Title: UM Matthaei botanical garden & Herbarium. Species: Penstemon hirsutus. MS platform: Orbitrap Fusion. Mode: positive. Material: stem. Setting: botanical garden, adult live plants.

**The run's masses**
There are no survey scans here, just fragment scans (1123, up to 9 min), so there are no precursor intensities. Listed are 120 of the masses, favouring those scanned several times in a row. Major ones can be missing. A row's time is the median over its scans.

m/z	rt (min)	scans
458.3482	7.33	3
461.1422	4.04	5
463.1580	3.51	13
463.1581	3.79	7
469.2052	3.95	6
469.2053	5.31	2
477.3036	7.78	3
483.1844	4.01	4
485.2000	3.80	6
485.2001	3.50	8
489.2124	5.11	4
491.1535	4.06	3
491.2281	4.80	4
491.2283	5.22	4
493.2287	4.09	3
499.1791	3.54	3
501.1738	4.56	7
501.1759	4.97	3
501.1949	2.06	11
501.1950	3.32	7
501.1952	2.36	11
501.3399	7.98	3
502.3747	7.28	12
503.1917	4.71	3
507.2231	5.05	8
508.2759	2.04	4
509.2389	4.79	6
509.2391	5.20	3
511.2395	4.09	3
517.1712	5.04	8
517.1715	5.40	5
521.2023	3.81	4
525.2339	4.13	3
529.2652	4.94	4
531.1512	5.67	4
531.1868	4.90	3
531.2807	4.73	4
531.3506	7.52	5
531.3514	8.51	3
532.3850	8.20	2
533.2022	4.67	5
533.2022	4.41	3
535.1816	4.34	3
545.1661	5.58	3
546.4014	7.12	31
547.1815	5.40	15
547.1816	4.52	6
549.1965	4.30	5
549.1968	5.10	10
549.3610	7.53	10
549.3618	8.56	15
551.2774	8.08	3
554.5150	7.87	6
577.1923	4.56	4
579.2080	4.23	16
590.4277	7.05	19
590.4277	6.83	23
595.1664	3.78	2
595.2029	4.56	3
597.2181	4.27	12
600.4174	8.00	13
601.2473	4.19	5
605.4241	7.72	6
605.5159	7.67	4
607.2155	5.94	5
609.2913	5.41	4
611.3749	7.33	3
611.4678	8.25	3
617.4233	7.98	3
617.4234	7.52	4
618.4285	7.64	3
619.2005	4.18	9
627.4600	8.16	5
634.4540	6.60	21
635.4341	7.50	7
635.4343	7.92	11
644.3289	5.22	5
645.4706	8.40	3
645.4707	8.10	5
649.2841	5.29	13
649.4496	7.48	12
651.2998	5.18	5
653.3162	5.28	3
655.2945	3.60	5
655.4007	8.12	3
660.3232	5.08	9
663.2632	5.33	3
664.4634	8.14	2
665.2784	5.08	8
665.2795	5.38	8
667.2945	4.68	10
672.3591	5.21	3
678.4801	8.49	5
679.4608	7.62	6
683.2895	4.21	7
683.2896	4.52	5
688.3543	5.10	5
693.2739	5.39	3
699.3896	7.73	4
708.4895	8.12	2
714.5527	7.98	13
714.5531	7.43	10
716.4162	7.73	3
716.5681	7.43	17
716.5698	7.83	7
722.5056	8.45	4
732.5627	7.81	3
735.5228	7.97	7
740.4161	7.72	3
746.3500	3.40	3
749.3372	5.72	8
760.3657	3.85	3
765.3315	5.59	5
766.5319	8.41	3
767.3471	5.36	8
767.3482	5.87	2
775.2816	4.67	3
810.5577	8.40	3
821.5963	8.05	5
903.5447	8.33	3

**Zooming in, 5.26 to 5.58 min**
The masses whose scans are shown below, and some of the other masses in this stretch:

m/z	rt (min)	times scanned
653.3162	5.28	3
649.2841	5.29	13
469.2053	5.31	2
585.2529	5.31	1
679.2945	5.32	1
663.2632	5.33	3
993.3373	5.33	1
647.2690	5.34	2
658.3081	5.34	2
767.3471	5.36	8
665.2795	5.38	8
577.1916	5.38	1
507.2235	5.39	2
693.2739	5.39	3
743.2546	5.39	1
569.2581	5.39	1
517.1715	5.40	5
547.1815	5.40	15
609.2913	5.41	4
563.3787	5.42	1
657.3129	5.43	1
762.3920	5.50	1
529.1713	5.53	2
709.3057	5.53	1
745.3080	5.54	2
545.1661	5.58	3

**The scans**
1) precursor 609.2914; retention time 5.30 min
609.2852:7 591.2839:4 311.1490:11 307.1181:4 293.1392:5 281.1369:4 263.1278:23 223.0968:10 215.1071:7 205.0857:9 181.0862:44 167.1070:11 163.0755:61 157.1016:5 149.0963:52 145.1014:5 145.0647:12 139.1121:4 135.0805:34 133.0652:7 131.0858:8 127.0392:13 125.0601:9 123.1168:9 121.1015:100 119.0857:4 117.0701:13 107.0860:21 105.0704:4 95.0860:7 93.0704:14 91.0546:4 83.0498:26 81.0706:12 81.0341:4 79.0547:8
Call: Composition C31H45O12+; not identified further.
Assigned peaks:
79.0547: C6H7+
81.0706: C6H9+
83.0498: C5H7O+
91.0546: C7H7+
93.0704: C7H9+
95.0860: C7H11+
105.0704: C8H9+
107.0860: C8H11+
117.0701: C9H9+
119.0857: C9H11+
121.1015: C9H13+
123.1168: C9H15+
125.0601: C7H9O2+
127.0392: C6H7O3+
131.0858: C10H11+
133.0652: C9H9O+
135.0805: C9H11O+
139.1121: C9H15O+
145.0647: C10H9O+
145.1014: C11H13+
149.0963: C10H13O+
157.1016: C12H13+
163.0755: C10H11O2+
167.1070: C10H15O2+
181.0862: C10H13O3+
205.0857: C12H13O3+
215.1071: C14H15O2+
223.0968: C12H15O4+
263.1278: C15H19O4+
293.1392: C16H21O5+
307.1181: C16H19O6+
311.1490: C16H23O6+
609.2852: precursor

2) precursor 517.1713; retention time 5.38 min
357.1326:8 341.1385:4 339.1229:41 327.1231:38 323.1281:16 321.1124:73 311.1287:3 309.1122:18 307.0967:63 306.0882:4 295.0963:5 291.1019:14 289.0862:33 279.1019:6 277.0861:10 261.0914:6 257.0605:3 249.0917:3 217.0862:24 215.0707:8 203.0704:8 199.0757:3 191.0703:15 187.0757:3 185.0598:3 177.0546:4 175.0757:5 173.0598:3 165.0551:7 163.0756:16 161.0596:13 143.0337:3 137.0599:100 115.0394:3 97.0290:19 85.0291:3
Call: Composition C26H29O11+; not identified further.
Assigned peaks:
97.0290: C5H5O2+
137.0599: C8H9O2+
161.0596: C10H9O2+
163.0756: C10H11O2+
165.0551: C9H9O3+
175.0757: C11H11O2+
177.0546: C10H9O3+
191.0703: C11H11O3+
203.0704: C12H11O3+
215.0707: C13H11O3+
217.0862: C13H13O3+
261.0914: C18H13O2+
277.0861: C18H13O3+
279.1019: C18H15O3+
289.0862: C19H13O3+
291.1019: C19H15O3+
295.0963: C18H15O4+
307.0967: C19H15O4+
309.1122: C19H17O4+
321.1124: C20H17O4+ loss of C6H12O7
323.1281: C20H19O4+ loss of C6H10O7
327.1231: C19H19O5+ loss of C7H10O6
339.1229: C20H19O5+ loss of C6H10O6
341.1385: C20H21O5+ loss of C6H8O6
357.1326: C20H21O6+ loss of C6H8O5

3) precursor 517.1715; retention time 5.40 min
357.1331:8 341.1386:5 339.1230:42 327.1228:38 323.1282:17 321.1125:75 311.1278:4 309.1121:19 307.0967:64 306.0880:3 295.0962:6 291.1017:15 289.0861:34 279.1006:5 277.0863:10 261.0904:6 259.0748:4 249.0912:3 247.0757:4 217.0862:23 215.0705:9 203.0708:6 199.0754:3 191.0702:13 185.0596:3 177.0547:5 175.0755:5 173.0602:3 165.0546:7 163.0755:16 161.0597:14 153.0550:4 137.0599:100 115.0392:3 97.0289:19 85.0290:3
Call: Composition C26H29O11+; not identified further.
Assigned peaks:
97.0289: C5H5O2+
137.0599: C8H9O2+
161.0597: C10H9O2+
163.0755: C10H11O2+
165.0546: C9H9O3+
175.0755: C11H11O2+
177.0547: C10H9O3+
191.0702: C11H11O3+
203.0708: C12H11O3+
215.0705: C13H11O3+
217.0862: C13H13O3+
247.0757: C17H11O2+
259.0748: C18H11O2+
261.0904: C18H13O2+
277.0863: C18H13O3+
279.1006: C18H15O3+
289.0861: C19H13O3+
291.1017: C19H15O3+
295.0962: C18H15O4+
307.0967: C19H15O4+
309.1121: C19H17O4+
321.1125: C20H17O4+ loss of C6H12O7
323.1282: C20H19O4+ loss of C6H10O7
327.1228: C19H19O5+ loss of C7H10O6
339.1230: C20H19O5+ loss of C6H10O6
341.1386: C20H21O5+ loss of C6H8O6
357.1331: C20H21O6+ loss of C6H8O5

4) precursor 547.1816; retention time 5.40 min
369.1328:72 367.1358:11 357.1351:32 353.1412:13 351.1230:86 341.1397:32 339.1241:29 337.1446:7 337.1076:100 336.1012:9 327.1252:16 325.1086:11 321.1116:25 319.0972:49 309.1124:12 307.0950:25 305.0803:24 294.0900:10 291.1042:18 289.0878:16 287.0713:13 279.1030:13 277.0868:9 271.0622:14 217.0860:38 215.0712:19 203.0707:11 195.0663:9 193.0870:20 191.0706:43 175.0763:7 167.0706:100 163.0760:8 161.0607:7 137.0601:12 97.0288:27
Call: Composition C27H31O12+; not identified further.
Assigned peaks:
97.0288: C5H5O2+
137.0601: C8H9O2+
161.0607: C10H9O2+
163.0760: C10H11O2+
167.0706: C9H11O3+
175.0763: C11H11O2+
191.0706: C11H11O3+
193.0870: C11H13O3+
195.0663: C10H11O4+
203.0707: C12H11O3+
215.0712: C13H11O3+
217.0860: C13H13O3+
277.0868: C18H13O3+
279.1030: C18H15O3+
287.0713: C19H11O3+
305.0803: C19H13O4+
309.1124: C19H17O4+
319.0972: C20H15O4+
321.1116: C20H17O4+
325.1086: C19H17O5+
337.1076: C20H17O5+
337.1446: C21H21O4+
339.1241: C20H19O5+
341.1397: C20H21O5+
351.1230: C21H19O5+ loss of C6H12O7
357.1351: C20H21O6+ loss of C7H10O6
369.1328: C21H21O6+ loss of C6H10O6

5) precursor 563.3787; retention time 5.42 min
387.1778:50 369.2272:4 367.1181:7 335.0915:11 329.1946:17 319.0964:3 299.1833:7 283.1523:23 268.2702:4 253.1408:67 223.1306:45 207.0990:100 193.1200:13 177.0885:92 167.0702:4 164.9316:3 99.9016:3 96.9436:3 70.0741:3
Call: Tentative formulas, best first: C27H56NaO10+, score 0.17.

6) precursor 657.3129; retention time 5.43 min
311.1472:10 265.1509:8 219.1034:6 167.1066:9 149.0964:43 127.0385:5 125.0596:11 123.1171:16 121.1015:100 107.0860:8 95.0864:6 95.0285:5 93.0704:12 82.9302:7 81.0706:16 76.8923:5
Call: Composition C32H49O14+; not identified further.
Assigned peaks:
81.0706: C6H9+
93.0704: C7H9+
95.0864: C7H11+
107.0860: C8H11+
121.1015: C9H13+
123.1171: C9H15+
125.0596: C7H9O2+
127.0385: C6H7O3+
149.0964: C10H13O+
167.1066: C10H15O2+

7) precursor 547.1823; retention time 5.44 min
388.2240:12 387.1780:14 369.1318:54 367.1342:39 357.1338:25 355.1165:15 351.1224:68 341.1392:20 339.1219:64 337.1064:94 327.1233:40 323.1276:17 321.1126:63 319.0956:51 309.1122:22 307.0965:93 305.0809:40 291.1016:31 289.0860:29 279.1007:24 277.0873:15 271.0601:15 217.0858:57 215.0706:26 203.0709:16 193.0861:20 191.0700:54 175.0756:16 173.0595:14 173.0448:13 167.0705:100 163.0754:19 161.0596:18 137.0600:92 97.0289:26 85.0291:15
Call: Ion C27H31O12+, likely [M+H]+ of C27H30O12; structure open.
Assigned peaks:
85.0291: C4H5O2+
97.0289: C5H5O2+
137.0600: C8H9O2+
161.0596: C10H9O2+
163.0754: C10H11O2+
167.0705: C9H11O3+
173.0448: C7H9O5+
173.0595: C11H9O2+
175.0756: C11H11O2+
191.0700: C11H11O3+
193.0861: C11H13O3+
203.0709: C12H11O3+
215.0706: C13H11O3+
217.0858: C13H13O3+
271.0601: C15H11O5+
277.0873: C18H13O3+
279.1007: C18H15O3+
289.0860: C19H13O3+
291.1016: C19H15O3+
305.0809: C19H13O4+
307.0965: C19H15O4+
309.1122: C19H17O4+
319.0956: C20H15O4+
321.1126: C20H17O4+
323.1276: C20H19O4+
327.1233: C19H19O5+
337.1064: C20H17O5+
339.1219: C20H19O5+
341.1392: C20H21O5+
351.1224: C21H19O5+ loss of C6H12O7
355.1165: C20H19O6+ loss of C7H12O6
357.1338: C20H21O6+ loss of C7H10O6
367.1342: C25H19O3+
369.1318: C21H21O6+ loss of C6H10O6

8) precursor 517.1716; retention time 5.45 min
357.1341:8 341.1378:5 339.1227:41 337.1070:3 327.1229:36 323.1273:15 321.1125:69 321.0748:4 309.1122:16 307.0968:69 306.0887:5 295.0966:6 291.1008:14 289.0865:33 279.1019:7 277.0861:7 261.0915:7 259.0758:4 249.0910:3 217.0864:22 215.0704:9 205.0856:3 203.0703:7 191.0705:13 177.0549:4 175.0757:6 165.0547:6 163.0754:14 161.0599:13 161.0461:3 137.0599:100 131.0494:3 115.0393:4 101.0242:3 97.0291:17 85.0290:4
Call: Composition C26H29O11+; not identified further.
Assigned peaks:
85.0290: C4H5O2+
97.0291: C5H5O2+
137.0599: C8H9O2+
161.0599: C10H9O2+
163.0754: C10H11O2+
165.0547: C9H9O3+
175.0757: C11H11O2+
177.0549: C10H9O3+
191.0705: C11H11O3+
203.0703: C12H11O3+
215.0704: C13H11O3+
217.0864: C13H13O3+
259.0758: C18H11O2+
261.0915: C18H13O2+
277.0861: C18H13O3+
279.1019: C18H15O3+
289.0865: C19H13O3+
291.1008: C19H15O3+
295.0966: C18H15O4+
307.0968: C19H15O4+
309.1122: C19H17O4+
321.1125: C20H17O4+ loss of C6H12O7
323.1273: C20H19O4+ loss of C6H10O7
327.1229: C19H19O5+ loss of C7H10O6
339.1227: C20H19O5+ loss of C6H10O6
341.1378: C20H21O5+ loss of C6H8O6
357.1341: C20H21O6+ loss of C6H8O5

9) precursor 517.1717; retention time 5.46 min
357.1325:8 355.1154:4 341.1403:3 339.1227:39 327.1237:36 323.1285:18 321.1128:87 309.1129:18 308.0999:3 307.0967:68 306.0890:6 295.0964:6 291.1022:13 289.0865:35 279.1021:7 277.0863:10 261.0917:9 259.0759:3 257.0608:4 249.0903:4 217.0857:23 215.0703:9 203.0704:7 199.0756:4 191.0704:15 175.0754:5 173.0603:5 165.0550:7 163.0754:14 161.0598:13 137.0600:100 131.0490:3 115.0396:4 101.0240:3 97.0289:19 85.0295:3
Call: Composition C26H29O11+; not identified further.
Assigned peaks:
97.0289: C5H5O2+
115.0396: C5H7O3+
137.0600: C8H9O2+
161.0598: C10H9O2+
163.0754: C10H11O2+
165.0550: C9H9O3+
173.0603: C11H9O2+
175.0754: C11H11O2+
191.0704: C11H11O3+
203.0704: C12H11O3+
215.0703: C13H11O3+
217.0857: C13H13O3+
249.0903: C17H13O2+
261.0917: C18H13O2+
277.0863: C18H13O3+
279.1021: C18H15O3+
289.0865: C19H13O3+
291.1022: C19H15O3+
295.0964: C18H15O4+
307.0967: C19H15O4+
309.1129: C19H17O4+
321.1128: C20H17O4+ loss of C6H12O7
323.1285: C20H19O4+ loss of C6H10O7
327.1237: C19H19O5+ loss of C7H10O6
339.1227: C20H19O5+ loss of C6H10O6
357.1325: C20H21O6+ loss of C6H8O5

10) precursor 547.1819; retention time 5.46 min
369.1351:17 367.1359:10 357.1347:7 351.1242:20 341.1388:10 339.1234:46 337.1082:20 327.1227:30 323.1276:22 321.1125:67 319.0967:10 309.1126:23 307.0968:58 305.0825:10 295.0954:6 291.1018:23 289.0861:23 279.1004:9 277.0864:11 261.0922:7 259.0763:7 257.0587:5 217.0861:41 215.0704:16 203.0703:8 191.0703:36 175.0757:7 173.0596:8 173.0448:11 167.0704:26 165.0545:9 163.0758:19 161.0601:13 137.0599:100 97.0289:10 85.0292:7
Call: Ion C27H31O12+, likely [M+H]+ of C27H30O12; structure open.
Assigned peaks:
85.0292: C4H5O2+
97.0289: C5H5O2+
137.0599: C8H9O2+
161.0601: C10H9O2+
163.0758: C10H11O2+
165.0545: C9H9O3+
167.0704: C9H11O3+
173.0448: C7H9O5+
173.0596: C11H9O2+
175.0757: C11H11O2+
191.0703: C11H11O3+
203.0703: C12H11O3+
215.0704: C13H11O3+
217.0861: C13H13O3+
259.0763: C18H11O2+
261.0922: C18H13O2+
277.0864: C18H13O3+
279.1004: C18H15O3+
289.0861: C19H13O3+
291.1018: C19H15O3+
295.0954: C18H15O4+
305.0825: C19H13O4+
307.0968: C19H15O4+
309.1126: C19H17O4+
319.0967: C20H15O4+
321.1125: C20H17O4+
323.1276: C20H19O4+
327.1227: C19H19O5+
337.1082: C20H17O5+
339.1234: C20H19O5+
341.1388: C20H21O5+
351.1242: C21H19O5+ loss of C6H12O7
357.1347: C20H21O6+ loss of C7H10O6
369.1351: C21H21O6+ loss of C6H10O6

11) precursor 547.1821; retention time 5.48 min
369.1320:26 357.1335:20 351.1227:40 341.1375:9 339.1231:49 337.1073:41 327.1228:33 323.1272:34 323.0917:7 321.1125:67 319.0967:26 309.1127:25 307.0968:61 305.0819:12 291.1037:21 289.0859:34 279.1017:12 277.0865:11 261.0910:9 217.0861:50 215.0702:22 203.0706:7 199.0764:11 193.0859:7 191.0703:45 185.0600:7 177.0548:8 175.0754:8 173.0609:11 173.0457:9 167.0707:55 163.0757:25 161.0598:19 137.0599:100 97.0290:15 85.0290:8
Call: Ion C27H31O12+, likely [M+H]+ of C27H30O12; structure open.
Assigned peaks:
85.0290: C4H5O2+
97.0290: C5H5O2+
137.0599: C8H9O2+
161.0598: C10H9O2+
163.0757: C10H11O2+
167.0707: C9H11O3+
175.0754: C11H11O2+
177.0548: C10H9O3+
185.0600: C12H9O2+
191.0703: C11H11O3+
193.0859: C11H13O3+
199.0764: C13H11O2+
203.0706: C12H11O3+
215.0702: C13H11O3+
217.0861: C13H13O3+
261.0910: C18H13O2+
277.0865: C18H13O3+
279.1017: C18H15O3+
289.0859: C19H13O3+
305.0819: C19H13O4+
307.0968: C19H15O4+
309.1127: C19H17O4+
319.0967: C20H15O4+
321.1125: C20H17O4+
323.0917: C19H15O5+
323.1272: C20H19O4+
327.1228: C19H19O5+
337.1073: C20H17O5+
339.1231: C20H19O5+
341.1375: C20H21O5+
351.1227: C21H19O5+ loss of C6H12O7
357.1335: C20H21O6+ loss of C7H10O6
369.1320: C21H21O6+ loss of C6H10O6

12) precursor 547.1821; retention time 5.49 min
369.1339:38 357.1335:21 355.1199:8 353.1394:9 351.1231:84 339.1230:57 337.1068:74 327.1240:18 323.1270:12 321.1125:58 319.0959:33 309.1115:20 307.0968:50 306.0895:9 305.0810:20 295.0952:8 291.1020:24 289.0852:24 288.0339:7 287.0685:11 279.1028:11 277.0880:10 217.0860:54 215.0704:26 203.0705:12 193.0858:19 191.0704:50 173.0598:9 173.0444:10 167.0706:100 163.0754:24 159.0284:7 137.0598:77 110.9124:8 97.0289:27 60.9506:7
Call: Composition C27H31O12+; not identified further.
Assigned peaks:
97.0289: C5H5O2+
137.0598: C8H9O2+
159.0284: C6H7O5+
163.0754: C10H11O2+
167.0706: C9H11O3+
173.0444: C7H9O5+
173.0598: C11H9O2+
191.0704: C11H11O3+
193.0858: C11H13O3+
203.0705: C12H11O3+
215.0704: C13H11O3+
217.0860: C13H13O3+
279.1028: C18H15O3+
289.0852: C19H13O3+
291.1020: C19H15O3+
305.0810: C19H13O4+
307.0968: C19H15O4+
309.1115: C19H17O4+
319.0959: C20H15O4+
321.1125: C20H17O4+
323.1270: C20H19O4+
327.1240: C19H19O5+
337.1068: C20H17O5+
339.1230: C20H19O5+
351.1231: C21H19O5+ loss of C6H12O7
353.1394: C21H21O5+ loss of C6H10O7
357.1335: C20H21O6+ loss of C7H10O6
369.1339: C21H21O6+ loss of C6H10O6

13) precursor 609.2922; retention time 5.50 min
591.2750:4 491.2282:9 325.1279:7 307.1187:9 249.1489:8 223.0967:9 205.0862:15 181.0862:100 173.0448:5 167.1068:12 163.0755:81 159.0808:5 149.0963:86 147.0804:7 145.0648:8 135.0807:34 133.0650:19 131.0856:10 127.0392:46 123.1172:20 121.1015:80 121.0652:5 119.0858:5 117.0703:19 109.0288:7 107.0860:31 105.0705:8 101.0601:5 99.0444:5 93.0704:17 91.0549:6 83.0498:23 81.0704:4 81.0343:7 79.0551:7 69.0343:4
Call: Composition C31H45O12+; not identified further.
Assigned peaks:
69.0343: C4H5O+
79.0551: C6H7+
81.0343: C5H5O+
81.0704: C6H9+
83.0498: C5H7O+
91.0549: C7H7+
93.0704: C7H9+
99.0444: C5H7O2+
101.0601: C5H9O2+
105.0705: C8H9+
107.0860: C8H11+
109.0288: C6H5O2+
117.0703: C9H9+
119.0858: C9H11+
121.0652: C8H9O+
121.1015: C9H13+
123.1172: C9H15+
127.0392: C6H7O3+
131.0856: C10H11+
133.0650: C9H9O+
135.0807: C9H11O+
145.0648: C10H9O+
147.0804: C10H11O+
149.0963: C10H13O+
159.0808: C11H11O+
163.0755: C10H11O2+
167.1068: C10H15O2+
173.0448: C7H9O5+
181.0862: C10H13O3+
205.0862: C12H13O3+
223.0967: C12H15O4+
249.1489: C15H21O3+
307.1187: C16H19O6+
325.1279: C16H21O7+
491.2282: C26H35O9+ loss of C5H10O3

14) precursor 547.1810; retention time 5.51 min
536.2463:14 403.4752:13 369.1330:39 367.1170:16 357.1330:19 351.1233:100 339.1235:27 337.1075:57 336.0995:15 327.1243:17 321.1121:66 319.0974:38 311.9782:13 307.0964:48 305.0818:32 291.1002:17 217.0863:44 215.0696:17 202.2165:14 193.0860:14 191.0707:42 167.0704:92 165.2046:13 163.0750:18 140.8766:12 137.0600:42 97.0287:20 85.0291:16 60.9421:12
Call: Composition C27H31O12+; not identified further.
Assigned peaks:
85.0291: C4H5O2+
97.0287: C5H5O2+
137.0600: C8H9O2+
163.0750: C10H11O2+
167.0704: C9H11O3+
191.0707: C11H11O3+
193.0860: C11H13O3+
215.0696: C13H11O3+
217.0863: C13H13O3+
305.0818: C19H13O4+
307.0964: C19H15O4+
319.0974: C20H15O4+
321.1121: C20H17O4+
327.1243: C19H19O5+
336.0995: C20H16O5+•
337.1075: C20H17O5+
339.1235: C20H19O5+
351.1233: C21H19O5+ loss of C6H12O7
357.1330: C20H21O6+ loss of C7H10O6
367.1170: C21H19O6+ loss of C6H12O6
369.1330: C21H21O6+ loss of C6H10O6

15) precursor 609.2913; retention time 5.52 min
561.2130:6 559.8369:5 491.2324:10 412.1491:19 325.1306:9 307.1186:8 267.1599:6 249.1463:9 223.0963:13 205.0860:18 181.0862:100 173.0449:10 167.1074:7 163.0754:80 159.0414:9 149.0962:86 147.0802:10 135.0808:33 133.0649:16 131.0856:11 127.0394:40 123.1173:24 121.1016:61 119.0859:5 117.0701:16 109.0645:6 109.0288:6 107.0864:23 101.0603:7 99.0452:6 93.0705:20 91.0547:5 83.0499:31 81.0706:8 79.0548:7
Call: Composition C31H45O12+; not identified further.
Assigned peaks:
79.0548: C6H7+
81.0706: C6H9+
83.0499: C5H7O+
91.0547: C7H7+
93.0705: C7H9+
101.0603: C5H9O2+
107.0864: C8H11+
109.0288: C6H5O2+
109.0645: C7H9O+
117.0701: C9H9+
119.0859: C9H11+
121.1016: C9H13+
123.1173: C9H15+
127.0394: C6H7O3+
131.0856: C10H11+
133.0649: C9H9O+
135.0808: C9H11O+
147.0802: C10H11O+
149.0962: C10H13O+
163.0754: C10H11O2+
167.1074: C10H15O2+
173.0449: C7H9O5+
181.0862: C10H13O3+
205.0860: C12H13O3+
223.0963: C12H15O4+
267.1599: C15H23O4+
307.1186: C16H19O6+

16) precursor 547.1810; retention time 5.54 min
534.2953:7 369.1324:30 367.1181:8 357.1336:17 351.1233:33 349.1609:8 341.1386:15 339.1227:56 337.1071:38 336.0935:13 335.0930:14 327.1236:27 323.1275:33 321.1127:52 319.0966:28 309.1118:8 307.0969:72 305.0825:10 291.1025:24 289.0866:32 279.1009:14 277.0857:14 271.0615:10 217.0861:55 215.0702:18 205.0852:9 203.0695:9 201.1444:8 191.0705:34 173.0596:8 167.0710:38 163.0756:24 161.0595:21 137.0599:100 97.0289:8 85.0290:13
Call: Ion C27H31O12+, likely [M+H]+ of C27H30O12; structure open.
Assigned peaks:
85.0290: C4H5O2+
97.0289: C5H5O2+
137.0599: C8H9O2+
161.0595: C10H9O2+
163.0756: C10H11O2+
167.0710: C9H11O3+
173.0596: C11H9O2+
191.0705: C11H11O3+
203.0695: C12H11O3+
205.0852: C12H13O3+
215.0702: C13H11O3+
217.0861: C13H13O3+
271.0615: C15H11O5+
277.0857: C18H13O3+
279.1009: C18H15O3+
289.0866: C19H13O3+
291.1025: C19H15O3+
305.0825: C19H13O4+
307.0969: C19H15O4+
309.1118: C19H17O4+
319.0966: C20H15O4+
321.1127: C20H17O4+
323.1275: C20H19O4+
327.1236: C19H19O5+
335.0930: C20H15O5+
337.1071: C20H17O5+
339.1227: C20H19O5+
341.1386: C20H21O5+
351.1233: C21H19O5+ loss of C6H12O7
357.1336: C20H21O6+ loss of C7H10O6
367.1181: C21H19O6+ loss of C6H12O6
369.1324: C21H21O6+ loss of C6H10O6

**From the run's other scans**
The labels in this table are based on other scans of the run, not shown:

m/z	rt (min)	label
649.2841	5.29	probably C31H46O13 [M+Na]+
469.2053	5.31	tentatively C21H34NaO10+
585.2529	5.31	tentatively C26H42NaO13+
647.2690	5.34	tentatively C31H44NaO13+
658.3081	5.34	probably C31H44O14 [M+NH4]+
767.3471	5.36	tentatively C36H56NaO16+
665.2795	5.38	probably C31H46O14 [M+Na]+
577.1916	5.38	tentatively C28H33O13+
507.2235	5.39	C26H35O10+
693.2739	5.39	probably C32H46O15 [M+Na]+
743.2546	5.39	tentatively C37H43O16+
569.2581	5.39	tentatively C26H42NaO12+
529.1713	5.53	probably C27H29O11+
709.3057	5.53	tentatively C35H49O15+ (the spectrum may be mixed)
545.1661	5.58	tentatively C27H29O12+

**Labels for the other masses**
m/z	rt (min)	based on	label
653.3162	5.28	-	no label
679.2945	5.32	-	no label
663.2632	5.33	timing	probably [M+Na]+ of the molecule that gives 658.3081 (C31H44O14)
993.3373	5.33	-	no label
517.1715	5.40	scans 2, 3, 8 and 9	C26H29O11+
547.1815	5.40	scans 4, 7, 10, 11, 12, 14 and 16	probably C27H30O12 [M+H]+
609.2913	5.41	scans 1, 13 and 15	C31H45O12+
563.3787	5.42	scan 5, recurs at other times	no label (perhaps background, or a peak's tail)
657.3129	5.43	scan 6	C32H49O14+
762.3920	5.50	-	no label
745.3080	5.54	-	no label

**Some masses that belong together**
- At 5.34 min, 2 masses probably come from one molecule, C31H44O14: 658.3081 [M+NH4]+ and 663.2632 [M+Na]+.